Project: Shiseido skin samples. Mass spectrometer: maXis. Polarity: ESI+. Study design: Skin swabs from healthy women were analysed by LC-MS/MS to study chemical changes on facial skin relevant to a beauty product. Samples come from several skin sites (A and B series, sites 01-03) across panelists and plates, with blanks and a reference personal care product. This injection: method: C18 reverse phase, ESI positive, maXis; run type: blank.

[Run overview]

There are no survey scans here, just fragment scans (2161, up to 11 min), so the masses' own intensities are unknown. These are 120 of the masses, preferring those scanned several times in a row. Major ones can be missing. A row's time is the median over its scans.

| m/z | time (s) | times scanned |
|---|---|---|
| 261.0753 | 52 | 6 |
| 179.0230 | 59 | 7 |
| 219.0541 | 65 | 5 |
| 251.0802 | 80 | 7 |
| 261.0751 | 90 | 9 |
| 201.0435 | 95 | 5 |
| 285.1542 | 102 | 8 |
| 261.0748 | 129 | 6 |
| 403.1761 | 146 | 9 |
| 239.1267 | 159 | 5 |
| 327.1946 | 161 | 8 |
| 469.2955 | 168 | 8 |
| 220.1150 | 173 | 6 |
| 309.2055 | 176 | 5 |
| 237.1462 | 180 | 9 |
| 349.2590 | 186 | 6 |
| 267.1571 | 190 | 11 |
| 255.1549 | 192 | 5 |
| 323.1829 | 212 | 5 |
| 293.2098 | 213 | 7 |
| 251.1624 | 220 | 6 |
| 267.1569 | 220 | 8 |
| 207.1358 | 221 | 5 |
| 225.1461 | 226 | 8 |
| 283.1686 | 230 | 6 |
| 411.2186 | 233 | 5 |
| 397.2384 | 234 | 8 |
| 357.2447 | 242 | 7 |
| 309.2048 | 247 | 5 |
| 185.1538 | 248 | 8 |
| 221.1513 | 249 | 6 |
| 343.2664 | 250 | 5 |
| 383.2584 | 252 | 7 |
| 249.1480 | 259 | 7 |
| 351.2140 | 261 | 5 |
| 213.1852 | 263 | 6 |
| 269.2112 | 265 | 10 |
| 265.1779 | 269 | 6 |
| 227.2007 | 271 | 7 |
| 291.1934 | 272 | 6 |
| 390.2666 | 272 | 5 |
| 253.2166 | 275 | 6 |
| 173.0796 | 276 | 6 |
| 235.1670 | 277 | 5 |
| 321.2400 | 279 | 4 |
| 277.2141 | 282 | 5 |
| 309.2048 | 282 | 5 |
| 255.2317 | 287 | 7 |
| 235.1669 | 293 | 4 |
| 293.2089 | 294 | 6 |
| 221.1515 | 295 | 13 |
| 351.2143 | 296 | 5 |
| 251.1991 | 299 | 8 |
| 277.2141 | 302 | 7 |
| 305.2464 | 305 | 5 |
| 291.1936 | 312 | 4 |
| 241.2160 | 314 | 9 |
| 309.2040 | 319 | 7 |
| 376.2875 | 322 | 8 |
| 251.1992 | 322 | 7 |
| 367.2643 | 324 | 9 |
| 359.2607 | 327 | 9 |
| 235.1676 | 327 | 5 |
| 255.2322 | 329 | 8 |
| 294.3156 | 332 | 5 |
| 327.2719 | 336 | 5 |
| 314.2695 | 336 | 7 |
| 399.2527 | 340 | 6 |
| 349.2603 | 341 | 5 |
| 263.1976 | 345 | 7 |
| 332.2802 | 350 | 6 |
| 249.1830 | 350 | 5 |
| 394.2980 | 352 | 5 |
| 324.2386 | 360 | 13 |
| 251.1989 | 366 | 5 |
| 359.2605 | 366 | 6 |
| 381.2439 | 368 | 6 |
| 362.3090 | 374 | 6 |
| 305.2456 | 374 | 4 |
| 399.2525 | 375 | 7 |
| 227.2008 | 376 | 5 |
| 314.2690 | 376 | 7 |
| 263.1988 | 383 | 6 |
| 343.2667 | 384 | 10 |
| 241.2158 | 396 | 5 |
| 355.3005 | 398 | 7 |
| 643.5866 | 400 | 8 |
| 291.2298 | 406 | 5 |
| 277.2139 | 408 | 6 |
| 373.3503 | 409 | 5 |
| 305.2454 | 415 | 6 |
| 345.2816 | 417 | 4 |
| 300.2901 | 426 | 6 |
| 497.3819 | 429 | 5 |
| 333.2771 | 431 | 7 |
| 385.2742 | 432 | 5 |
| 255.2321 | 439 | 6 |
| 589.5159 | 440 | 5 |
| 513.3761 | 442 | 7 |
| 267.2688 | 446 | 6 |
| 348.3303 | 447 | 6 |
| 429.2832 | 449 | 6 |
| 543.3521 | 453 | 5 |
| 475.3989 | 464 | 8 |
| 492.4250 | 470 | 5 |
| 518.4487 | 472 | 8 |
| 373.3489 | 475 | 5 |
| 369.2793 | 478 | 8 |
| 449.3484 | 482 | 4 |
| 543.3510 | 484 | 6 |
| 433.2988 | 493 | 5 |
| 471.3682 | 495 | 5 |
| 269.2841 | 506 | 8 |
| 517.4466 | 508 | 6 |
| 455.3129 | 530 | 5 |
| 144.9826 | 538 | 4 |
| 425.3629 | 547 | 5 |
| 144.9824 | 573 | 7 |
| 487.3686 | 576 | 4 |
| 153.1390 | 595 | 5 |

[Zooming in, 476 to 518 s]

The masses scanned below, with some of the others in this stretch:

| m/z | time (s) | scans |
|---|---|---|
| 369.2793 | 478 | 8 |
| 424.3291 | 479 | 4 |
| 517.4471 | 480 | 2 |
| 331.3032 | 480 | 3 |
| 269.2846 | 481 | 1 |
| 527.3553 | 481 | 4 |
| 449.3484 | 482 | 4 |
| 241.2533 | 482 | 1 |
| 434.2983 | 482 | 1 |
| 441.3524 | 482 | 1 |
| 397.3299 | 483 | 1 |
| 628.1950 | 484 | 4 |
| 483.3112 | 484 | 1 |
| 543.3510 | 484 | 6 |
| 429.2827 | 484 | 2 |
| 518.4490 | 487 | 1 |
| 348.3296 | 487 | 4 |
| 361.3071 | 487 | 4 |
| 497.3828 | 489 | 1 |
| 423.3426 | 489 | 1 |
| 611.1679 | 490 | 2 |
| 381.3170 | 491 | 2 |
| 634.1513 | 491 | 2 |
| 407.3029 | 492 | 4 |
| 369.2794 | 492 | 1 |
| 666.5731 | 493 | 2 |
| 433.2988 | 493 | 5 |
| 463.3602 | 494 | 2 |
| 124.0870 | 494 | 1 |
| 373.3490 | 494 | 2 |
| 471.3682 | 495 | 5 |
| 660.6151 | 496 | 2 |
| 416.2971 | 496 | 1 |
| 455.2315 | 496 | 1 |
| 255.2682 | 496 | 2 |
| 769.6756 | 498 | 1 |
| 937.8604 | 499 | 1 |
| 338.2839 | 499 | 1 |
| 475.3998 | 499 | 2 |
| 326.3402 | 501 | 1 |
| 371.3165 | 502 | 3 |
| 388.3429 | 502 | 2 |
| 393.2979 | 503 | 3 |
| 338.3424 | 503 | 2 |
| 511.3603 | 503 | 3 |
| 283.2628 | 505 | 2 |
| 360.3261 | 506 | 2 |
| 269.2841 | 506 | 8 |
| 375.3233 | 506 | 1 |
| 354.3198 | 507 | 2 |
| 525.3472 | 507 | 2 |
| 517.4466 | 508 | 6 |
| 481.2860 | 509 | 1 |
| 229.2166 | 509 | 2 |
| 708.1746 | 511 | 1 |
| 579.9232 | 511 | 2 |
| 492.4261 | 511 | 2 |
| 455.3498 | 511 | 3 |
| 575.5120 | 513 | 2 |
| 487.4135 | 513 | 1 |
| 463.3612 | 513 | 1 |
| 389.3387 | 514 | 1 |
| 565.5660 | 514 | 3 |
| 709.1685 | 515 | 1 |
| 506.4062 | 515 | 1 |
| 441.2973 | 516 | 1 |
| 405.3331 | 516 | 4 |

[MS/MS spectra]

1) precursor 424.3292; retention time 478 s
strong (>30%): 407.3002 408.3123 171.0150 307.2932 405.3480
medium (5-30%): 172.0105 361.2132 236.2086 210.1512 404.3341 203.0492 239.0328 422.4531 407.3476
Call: Losses from the precursor: NH3 to 407.3002.

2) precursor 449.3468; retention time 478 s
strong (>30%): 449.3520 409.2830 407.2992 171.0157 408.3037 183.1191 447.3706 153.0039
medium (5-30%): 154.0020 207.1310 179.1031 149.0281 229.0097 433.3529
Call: Losses from the precursor: C3H6 to 407.2992.

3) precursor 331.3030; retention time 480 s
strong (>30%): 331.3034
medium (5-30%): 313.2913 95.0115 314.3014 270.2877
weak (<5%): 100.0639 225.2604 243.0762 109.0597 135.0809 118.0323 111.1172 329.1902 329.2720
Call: Losses from the precursor: H2O to 313.2913. Small ions: 111.1172 C8H15+.

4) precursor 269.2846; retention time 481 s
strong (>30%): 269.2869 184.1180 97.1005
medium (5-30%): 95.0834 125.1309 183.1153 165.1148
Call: Best ion formula, uncertain: C18H37O+.

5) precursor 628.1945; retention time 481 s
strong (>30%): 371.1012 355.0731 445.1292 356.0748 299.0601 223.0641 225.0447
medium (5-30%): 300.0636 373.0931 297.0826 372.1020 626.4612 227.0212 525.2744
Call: Best ion formula, uncertain: C27H34NO16+. This scan alone may not settle the call. Estimated probability 0.76.
Annotated peaks: 297.0826 C10H17O10+ | 299.0601 C9H15O11+ | 300.0636 C19H10NO3+ | 356.0748 C18H14NO7+ | 373.0931 C19H17O8+

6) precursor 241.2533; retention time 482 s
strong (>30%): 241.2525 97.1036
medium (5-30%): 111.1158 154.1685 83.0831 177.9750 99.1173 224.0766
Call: Composition C16H33O+; not identified further. This scan alone may not settle the call.

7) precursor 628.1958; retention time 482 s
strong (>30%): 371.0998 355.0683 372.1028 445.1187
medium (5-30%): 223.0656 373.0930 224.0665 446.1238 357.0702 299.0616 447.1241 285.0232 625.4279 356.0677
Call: Best ion formula, uncertain: C27H34NO16+. This scan alone may not settle the call. Estimated probability 0.76.
Annotated peaks: 285.0232 C11H9O9+ | 299.0616 C9H15O11+ | 356.0677 C7H18NO15+ | 371.0998 C16H19O10+ | 373.0930 C19H17O8+ | 445.1187 C15H25O15+ | 446.1238 C25H20NO7+

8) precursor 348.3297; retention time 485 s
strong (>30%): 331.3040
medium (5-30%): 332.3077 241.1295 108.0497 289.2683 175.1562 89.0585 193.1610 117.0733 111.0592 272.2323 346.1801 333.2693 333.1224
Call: Losses from the precursor: NH3 to 331.3040. Small ions: 89.0585 C4H9O2+.

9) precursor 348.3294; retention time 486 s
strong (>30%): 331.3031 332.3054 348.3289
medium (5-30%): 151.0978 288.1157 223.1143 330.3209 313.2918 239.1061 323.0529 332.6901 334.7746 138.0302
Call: Formula candidates: C23H42NO+, score 0.81. Top candidate: [M+H]+ of C23H41NO. Assuming C23H42NO+: fragment formulas: 331.3031 C23H39O+, 313.2918 C23H37+. Losses from the precursor: NH3 to 331.3031, H2O to 330.3209, H2O + NH3 to 313.2918.

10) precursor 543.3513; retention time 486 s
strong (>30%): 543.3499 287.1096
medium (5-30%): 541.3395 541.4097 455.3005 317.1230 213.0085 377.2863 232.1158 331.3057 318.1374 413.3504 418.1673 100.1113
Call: Small ions: 100.1113 C6H14N+.

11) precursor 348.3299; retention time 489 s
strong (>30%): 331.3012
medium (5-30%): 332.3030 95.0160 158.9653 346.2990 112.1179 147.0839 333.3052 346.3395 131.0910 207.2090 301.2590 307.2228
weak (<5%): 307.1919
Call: Formula candidates: C23H42NO+, score 0.41. Losses from the precursor: NH3 to 331.3012.

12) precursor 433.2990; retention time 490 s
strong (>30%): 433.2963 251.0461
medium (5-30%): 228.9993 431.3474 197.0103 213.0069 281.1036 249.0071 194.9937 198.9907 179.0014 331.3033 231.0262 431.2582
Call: Not annotated.

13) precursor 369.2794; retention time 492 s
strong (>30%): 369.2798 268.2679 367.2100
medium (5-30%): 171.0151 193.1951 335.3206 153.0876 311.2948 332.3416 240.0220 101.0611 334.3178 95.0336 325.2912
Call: Losses from the precursor: CO2 to 325.2912. Small ions: 95.0336 C3H3N4+.

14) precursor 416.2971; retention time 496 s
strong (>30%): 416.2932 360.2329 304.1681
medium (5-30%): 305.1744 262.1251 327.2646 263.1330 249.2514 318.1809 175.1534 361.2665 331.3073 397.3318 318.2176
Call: Losses from the precursor: C4H8 to 360.2329.

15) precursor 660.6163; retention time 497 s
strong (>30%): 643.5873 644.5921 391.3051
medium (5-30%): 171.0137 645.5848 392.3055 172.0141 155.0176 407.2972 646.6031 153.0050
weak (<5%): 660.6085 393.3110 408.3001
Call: Formula candidates: C39H82NO6+, score 0.61. Top candidate: [M+NH4]+ of C39H78O6. Assuming C39H82NO6+: fragments: 646.6031 C38H80NO6+, 643.5873 C39H79O6+, 391.3051 C21H43O6+. Losses from the precursor: NH3 to 643.5873.

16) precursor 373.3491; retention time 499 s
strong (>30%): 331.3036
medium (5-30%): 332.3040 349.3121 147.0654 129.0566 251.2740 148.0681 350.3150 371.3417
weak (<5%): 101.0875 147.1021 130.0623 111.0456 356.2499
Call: Formula candidates: C26H45O+, score 0.26. Losses from the precursor: C3H6 to 331.3036.

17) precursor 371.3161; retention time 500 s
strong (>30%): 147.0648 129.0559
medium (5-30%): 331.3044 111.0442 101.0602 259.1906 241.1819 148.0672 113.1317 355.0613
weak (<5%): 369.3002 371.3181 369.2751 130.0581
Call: Level 3: C22H42O4 | [M+H]+ | Di(2-ethylhexyl) adipate or isomer | CCCCC(CC)COC(=O)CCCCC(=O)OCC(CC)CCCC.
Annotated peaks: 101.0602 C5H9O2+ | 111.0442 C6H7O2+ | 129.0559 C6H9O3+ | 147.0648 C6H11O4+ | 241.1819 C14H25O3+ | 259.1906 C14H27O4+ | 371.3181 C22H43O4+ (precursor)

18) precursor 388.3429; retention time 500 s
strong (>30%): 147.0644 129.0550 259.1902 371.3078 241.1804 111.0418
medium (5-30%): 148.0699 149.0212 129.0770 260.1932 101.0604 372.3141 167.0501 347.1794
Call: Elutes with scan 17, and together they fit one molecule, C22H42O4, as [M+H]+ there and [M+NH4]+ here. [M+NH4]+ of C22H42O4; best candidate, uncertain: Di(2-ethylhexyl) adipate, CCCCC(CC)COC(=O)CCCCC(=O)OCC(CC)CCCC. Estimated probability 0.70.
Possible structures for C22H42O4 [M+NH4]+ (probability): Di(2-ethylhexyl) adipate, CCCCC(CC)COC(=O)CCCCC(=O)OCC(CC)CCCC (0.70) | Dioctyl adipate, CCCCCCCCOC(=O)CCCCC(=O)OCCCCCCCC (0.13) | bis(6-methylheptyl) hexanedioate, CC(C)CCCCCOC(=O)CCCCC(=O)OCCCCCC(C)C (0.03) | bis(2,2,4-trimethylpentyl) hexanedioate, CC(C)CC(C)(C)COC(=O)CCCCC(=O)OCC(C)(C)CC(C)C (0.03) | something else (0.11)
Annotated peaks: 101.0604 C5H9O2+ | 129.0550 C6H9O3+ | 147.0644 C6H11O4+ | 259.1902 C14H27O4+

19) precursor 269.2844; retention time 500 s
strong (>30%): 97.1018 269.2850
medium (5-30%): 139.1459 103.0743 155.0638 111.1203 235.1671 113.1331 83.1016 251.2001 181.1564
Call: A weak lead: FOH 18:1, C18H36O, [M+H]+.

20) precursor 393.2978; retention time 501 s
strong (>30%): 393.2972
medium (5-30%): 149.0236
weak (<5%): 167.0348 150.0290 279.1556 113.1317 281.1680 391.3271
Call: Comes out with scan 17, and together they fit one molecule, C22H42O4, as [M+H]+ there and [M+Na]+ here. So this ion is probably C22H42NaO4+.

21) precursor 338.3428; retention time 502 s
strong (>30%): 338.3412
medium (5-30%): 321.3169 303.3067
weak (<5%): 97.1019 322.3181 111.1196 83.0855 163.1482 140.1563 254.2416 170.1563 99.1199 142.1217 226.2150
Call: Likely the lipid FA 22:1 amide (C22H43NO, [M+H]+). Estimated probability 0.74.
Annotated peaks: 83.0855 C6H11+ | 97.1019 C7H13+ | 142.1217 C8H16NO+ | 163.1482 C12H19+ | 226.2150 C14H28NO+ | 303.3067 C22H39+ | 321.3169 C22H41O+ | 338.3412 C22H44NO+ (precursor)

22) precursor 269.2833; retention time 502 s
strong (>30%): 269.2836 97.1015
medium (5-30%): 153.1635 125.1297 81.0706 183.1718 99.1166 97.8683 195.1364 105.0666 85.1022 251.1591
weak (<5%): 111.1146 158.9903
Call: A weak lead: FOH 18:1, C18H36O, [M+H]+. Estimated probability 0.61.
Annotated peaks: 81.0706 C6H9+ | 85.1022 C6H13+ | 97.1015 C7H13+ | 99.1166 C7H15+ | 153.1635 C11H21+ | 269.2836 C18H37O+ (precursor)

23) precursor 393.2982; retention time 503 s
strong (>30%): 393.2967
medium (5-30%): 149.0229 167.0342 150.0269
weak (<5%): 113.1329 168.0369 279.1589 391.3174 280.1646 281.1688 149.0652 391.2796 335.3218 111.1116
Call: Comes out with scan 17, and together they fit one molecule, C22H42O4, as [M+H]+ there and [M+Na]+ here. The ion is then C22H42NaO4+.

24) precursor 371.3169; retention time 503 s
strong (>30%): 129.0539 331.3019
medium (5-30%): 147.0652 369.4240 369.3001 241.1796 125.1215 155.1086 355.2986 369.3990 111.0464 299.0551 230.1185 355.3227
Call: Best ion formula, uncertain: C22H43O4+.

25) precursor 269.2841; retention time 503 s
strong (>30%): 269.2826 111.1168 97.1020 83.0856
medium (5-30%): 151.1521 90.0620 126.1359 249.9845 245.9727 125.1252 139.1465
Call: A weak lead: FOH 18:1, C18H36O, [M+H]+. Estimated probability 0.65.
Annotated peaks: 83.0856 C6H11+ | 97.1020 C7H13+ | 111.1168 C8H15+ | 139.1465 C10H19+ | 269.2826 C18H37O+ (precursor)

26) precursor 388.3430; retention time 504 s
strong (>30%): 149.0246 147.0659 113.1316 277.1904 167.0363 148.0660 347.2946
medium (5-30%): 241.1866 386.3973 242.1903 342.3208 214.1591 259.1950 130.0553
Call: Elutes with scan 17, and together they fit one molecule, C22H42O4, as [M+H]+ there and [M+NH4]+ here. The ion is then C22H46NO4+.

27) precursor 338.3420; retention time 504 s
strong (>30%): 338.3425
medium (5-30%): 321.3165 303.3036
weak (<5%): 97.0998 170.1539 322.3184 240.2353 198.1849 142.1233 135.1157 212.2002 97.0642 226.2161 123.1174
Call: C22H44NO+; most likely C22H43NO as [M+H]+. No structure assigned. Estimated probability 0.97. Likely class: Fatty Acyls.
Annotated peaks: 97.0642 C6H9O+ | 97.0998 C7H13+ | 123.1174 C9H15+ | 135.1157 C10H15+ | 142.1233 C8H16NO+ | 170.1539 C10H20NO+ | 198.1849 C12H24NO+ | 212.2002 C13H26NO+ | 226.2161 C14H28NO+ | 240.2353 C15H30NO+ | 303.3036 C22H39+ | 321.3165 C22H41O+ | 338.3425 C22H44NO+ (precursor)

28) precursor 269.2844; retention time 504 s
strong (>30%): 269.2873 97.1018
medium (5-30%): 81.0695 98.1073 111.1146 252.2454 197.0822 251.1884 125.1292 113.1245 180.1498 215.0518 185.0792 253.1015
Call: A weak lead: FOH 18:1, C18H36O, [M+H]+.

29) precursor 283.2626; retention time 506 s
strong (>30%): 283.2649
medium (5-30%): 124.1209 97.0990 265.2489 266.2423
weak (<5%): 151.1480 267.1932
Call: Best ion formula, uncertain: C18H35O2+.

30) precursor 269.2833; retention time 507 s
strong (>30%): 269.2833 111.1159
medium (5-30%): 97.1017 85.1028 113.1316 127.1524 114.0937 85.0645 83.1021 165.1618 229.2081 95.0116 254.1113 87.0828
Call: A weak lead: FOH 18:1, C18H36O, [M+H]+.

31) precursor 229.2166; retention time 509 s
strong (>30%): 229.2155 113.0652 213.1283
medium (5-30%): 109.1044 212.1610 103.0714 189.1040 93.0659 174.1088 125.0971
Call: Best ion formula, uncertain: C14H29O2+.

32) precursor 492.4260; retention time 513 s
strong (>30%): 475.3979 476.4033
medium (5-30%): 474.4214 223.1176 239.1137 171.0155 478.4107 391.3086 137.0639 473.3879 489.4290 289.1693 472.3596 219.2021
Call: Formula candidates: C27H58NO6+, score 0.68. Top candidate: [M+NH4]+ of C27H54O6. Assuming C27H58NO6+: fragments: 478.4107 C26H56NO6+, 475.3979 C27H55O6+, 474.4214 C27H56NO5+, 391.3086 C21H43O6+, 223.1176 C9H19O6+. Losses from the precursor: NH3 to 475.3979.

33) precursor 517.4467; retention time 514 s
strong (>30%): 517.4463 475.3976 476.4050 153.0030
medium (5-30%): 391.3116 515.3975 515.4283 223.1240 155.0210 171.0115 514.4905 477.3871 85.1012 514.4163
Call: Losses from the precursor: C3H6 to 475.3976. Small ions: 85.1012 C6H13+.

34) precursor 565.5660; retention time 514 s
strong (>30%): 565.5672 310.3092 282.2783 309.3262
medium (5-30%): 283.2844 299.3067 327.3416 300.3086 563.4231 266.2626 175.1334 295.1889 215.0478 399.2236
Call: Best ion formula, uncertain: C36H73N2O2+. Estimated probability 0.57.
Possible structures for C36H72N2O2 [M+H]+ (probability): N-[2-(hexadecanoylamino)ethyl]octadecanamide, CCCCCCCCCCCCCCCCCC(=O)NCCNC(=O)CCCCCCCCCCCCCCC (0.29) | N-[4-(hexadecanoylamino)butyl]hexadecanamide, CCCCCCCCCCCCCCCC(=O)NCCCCNC(=O)CCCCCCCCCCCCCCC (0.06) | something else (0.65)
Annotated peaks: 282.2783 C18H36NO+ | 299.3067 C18H39N2O+ | 309.3262 C20H41N2+ | 310.3092 C20H40NO+ | 565.5672 C36H73N2O2+ (precursor)

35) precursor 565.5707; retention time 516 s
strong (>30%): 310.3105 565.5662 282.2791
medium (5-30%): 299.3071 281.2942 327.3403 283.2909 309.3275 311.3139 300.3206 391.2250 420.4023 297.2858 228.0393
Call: [M+H]+ of C36H72N2O2; probably N-[2-(hexadecanoylamino)ethyl]octadecanamide, CCCCCCCCCCCCCCCCCC(=O)NCCNC(=O)CCCCCCCCCCCCCCC or a near isomer. Estimated probability 0.73. Likely class: Fatty Acyls. This scan alone may not settle the call.
Annotated peaks: 281.2942 C18H37N2+ | 282.2791 C18H36NO+ | 299.3071 C18H39N2O+ | 309.3275 C20H41N2+ | 310.3105 C20H40NO+ | 327.3403 C20H43N2O+ | 565.5662 C36H73N2O2+ (precursor)

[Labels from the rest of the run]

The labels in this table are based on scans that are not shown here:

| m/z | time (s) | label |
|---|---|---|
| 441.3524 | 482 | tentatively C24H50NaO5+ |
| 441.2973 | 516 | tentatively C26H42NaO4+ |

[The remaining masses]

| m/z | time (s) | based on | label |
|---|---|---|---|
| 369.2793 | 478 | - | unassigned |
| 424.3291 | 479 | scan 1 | unassigned |
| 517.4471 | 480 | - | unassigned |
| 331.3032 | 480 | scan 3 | unassigned |
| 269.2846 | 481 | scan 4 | tentatively C18H37O+ |
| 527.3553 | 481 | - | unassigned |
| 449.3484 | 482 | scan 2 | unassigned |
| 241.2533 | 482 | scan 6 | probably C16H33O+ |
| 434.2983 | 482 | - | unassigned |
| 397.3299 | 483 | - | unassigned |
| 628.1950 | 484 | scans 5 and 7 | tentatively C27H34NO16+ |
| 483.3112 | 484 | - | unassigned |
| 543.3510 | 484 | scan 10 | unassigned |
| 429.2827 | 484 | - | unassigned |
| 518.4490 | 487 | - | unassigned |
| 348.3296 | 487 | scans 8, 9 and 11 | unassigned |
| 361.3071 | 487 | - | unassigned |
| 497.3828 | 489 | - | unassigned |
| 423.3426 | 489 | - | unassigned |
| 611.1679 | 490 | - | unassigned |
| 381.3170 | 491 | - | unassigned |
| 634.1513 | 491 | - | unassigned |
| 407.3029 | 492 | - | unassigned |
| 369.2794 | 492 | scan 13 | unassigned |
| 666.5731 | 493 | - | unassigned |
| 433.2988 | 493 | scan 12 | unassigned |
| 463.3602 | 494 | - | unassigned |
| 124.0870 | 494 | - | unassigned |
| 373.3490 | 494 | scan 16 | unassigned |
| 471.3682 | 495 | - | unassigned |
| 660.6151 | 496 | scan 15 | unassigned |
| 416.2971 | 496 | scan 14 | unassigned |
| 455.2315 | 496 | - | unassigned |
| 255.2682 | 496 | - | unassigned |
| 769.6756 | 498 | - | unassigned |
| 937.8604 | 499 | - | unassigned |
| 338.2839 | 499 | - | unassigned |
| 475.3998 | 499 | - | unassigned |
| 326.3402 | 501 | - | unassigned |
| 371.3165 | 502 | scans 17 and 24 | tentatively Di(2-ethylhexyl) adipate or an isomer, C22H42O4 [M+H]+, usually a lab contaminant |
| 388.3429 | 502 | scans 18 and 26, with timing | probably [M+NH4]+ of the molecule that gives 371.3165 (tentatively Di(2-ethylhexyl) adipate or an isomer), usually a lab contaminant |
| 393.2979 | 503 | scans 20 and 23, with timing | probably [M+Na]+ of the molecule that gives 371.3165 (tentatively Di(2-ethylhexyl) adipate or an isomer), usually a lab contaminant |
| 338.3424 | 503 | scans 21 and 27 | likely FA 22:1 amide, C22H43NO [M+H]+, usually a lab contaminant |
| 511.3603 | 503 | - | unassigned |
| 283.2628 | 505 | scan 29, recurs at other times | tentatively C18H35O2+ (perhaps background, or a peak's tail) |
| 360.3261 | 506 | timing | probably [M+Na]+ of the molecule that gives 338.3424 (likely FA 22:1 amide), usually a lab contaminant |
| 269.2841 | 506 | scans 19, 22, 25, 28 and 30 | tentatively FOH 18:1, C18H36O [M+H]+ |
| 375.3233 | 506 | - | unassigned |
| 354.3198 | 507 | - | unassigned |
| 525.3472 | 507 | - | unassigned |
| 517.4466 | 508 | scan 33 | unassigned |
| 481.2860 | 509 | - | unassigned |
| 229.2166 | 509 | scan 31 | tentatively C14H29O2+ |
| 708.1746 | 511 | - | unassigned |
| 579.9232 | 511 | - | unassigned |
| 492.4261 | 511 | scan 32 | unassigned |
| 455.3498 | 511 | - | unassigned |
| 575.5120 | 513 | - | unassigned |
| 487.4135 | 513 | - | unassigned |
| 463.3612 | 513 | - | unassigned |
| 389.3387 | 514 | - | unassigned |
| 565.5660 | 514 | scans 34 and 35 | likely N-[2-(hexadecanoylamino)ethyl]octadecanamide or an isomer, C36H72N2O2 [M+H]+, usually a lab contaminant |
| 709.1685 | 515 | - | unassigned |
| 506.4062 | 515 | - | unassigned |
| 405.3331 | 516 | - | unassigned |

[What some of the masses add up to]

- At 502 s, 3 masses probably come from one molecule, tentatively Di(2-ethylhexyl) adipate or an isomer (C22H42O4), usually a lab contaminant: 371.3165 [M+H]+, 393.2979 [M+Na]+ and 388.3429 [M+NH4]+.
- At 503 s, 2 masses probably come from one molecule, likely FA 22:1 amide (C22H43NO), usually a lab contaminant: 338.3424 [M+H]+ and 360.3261 [M+Na]+.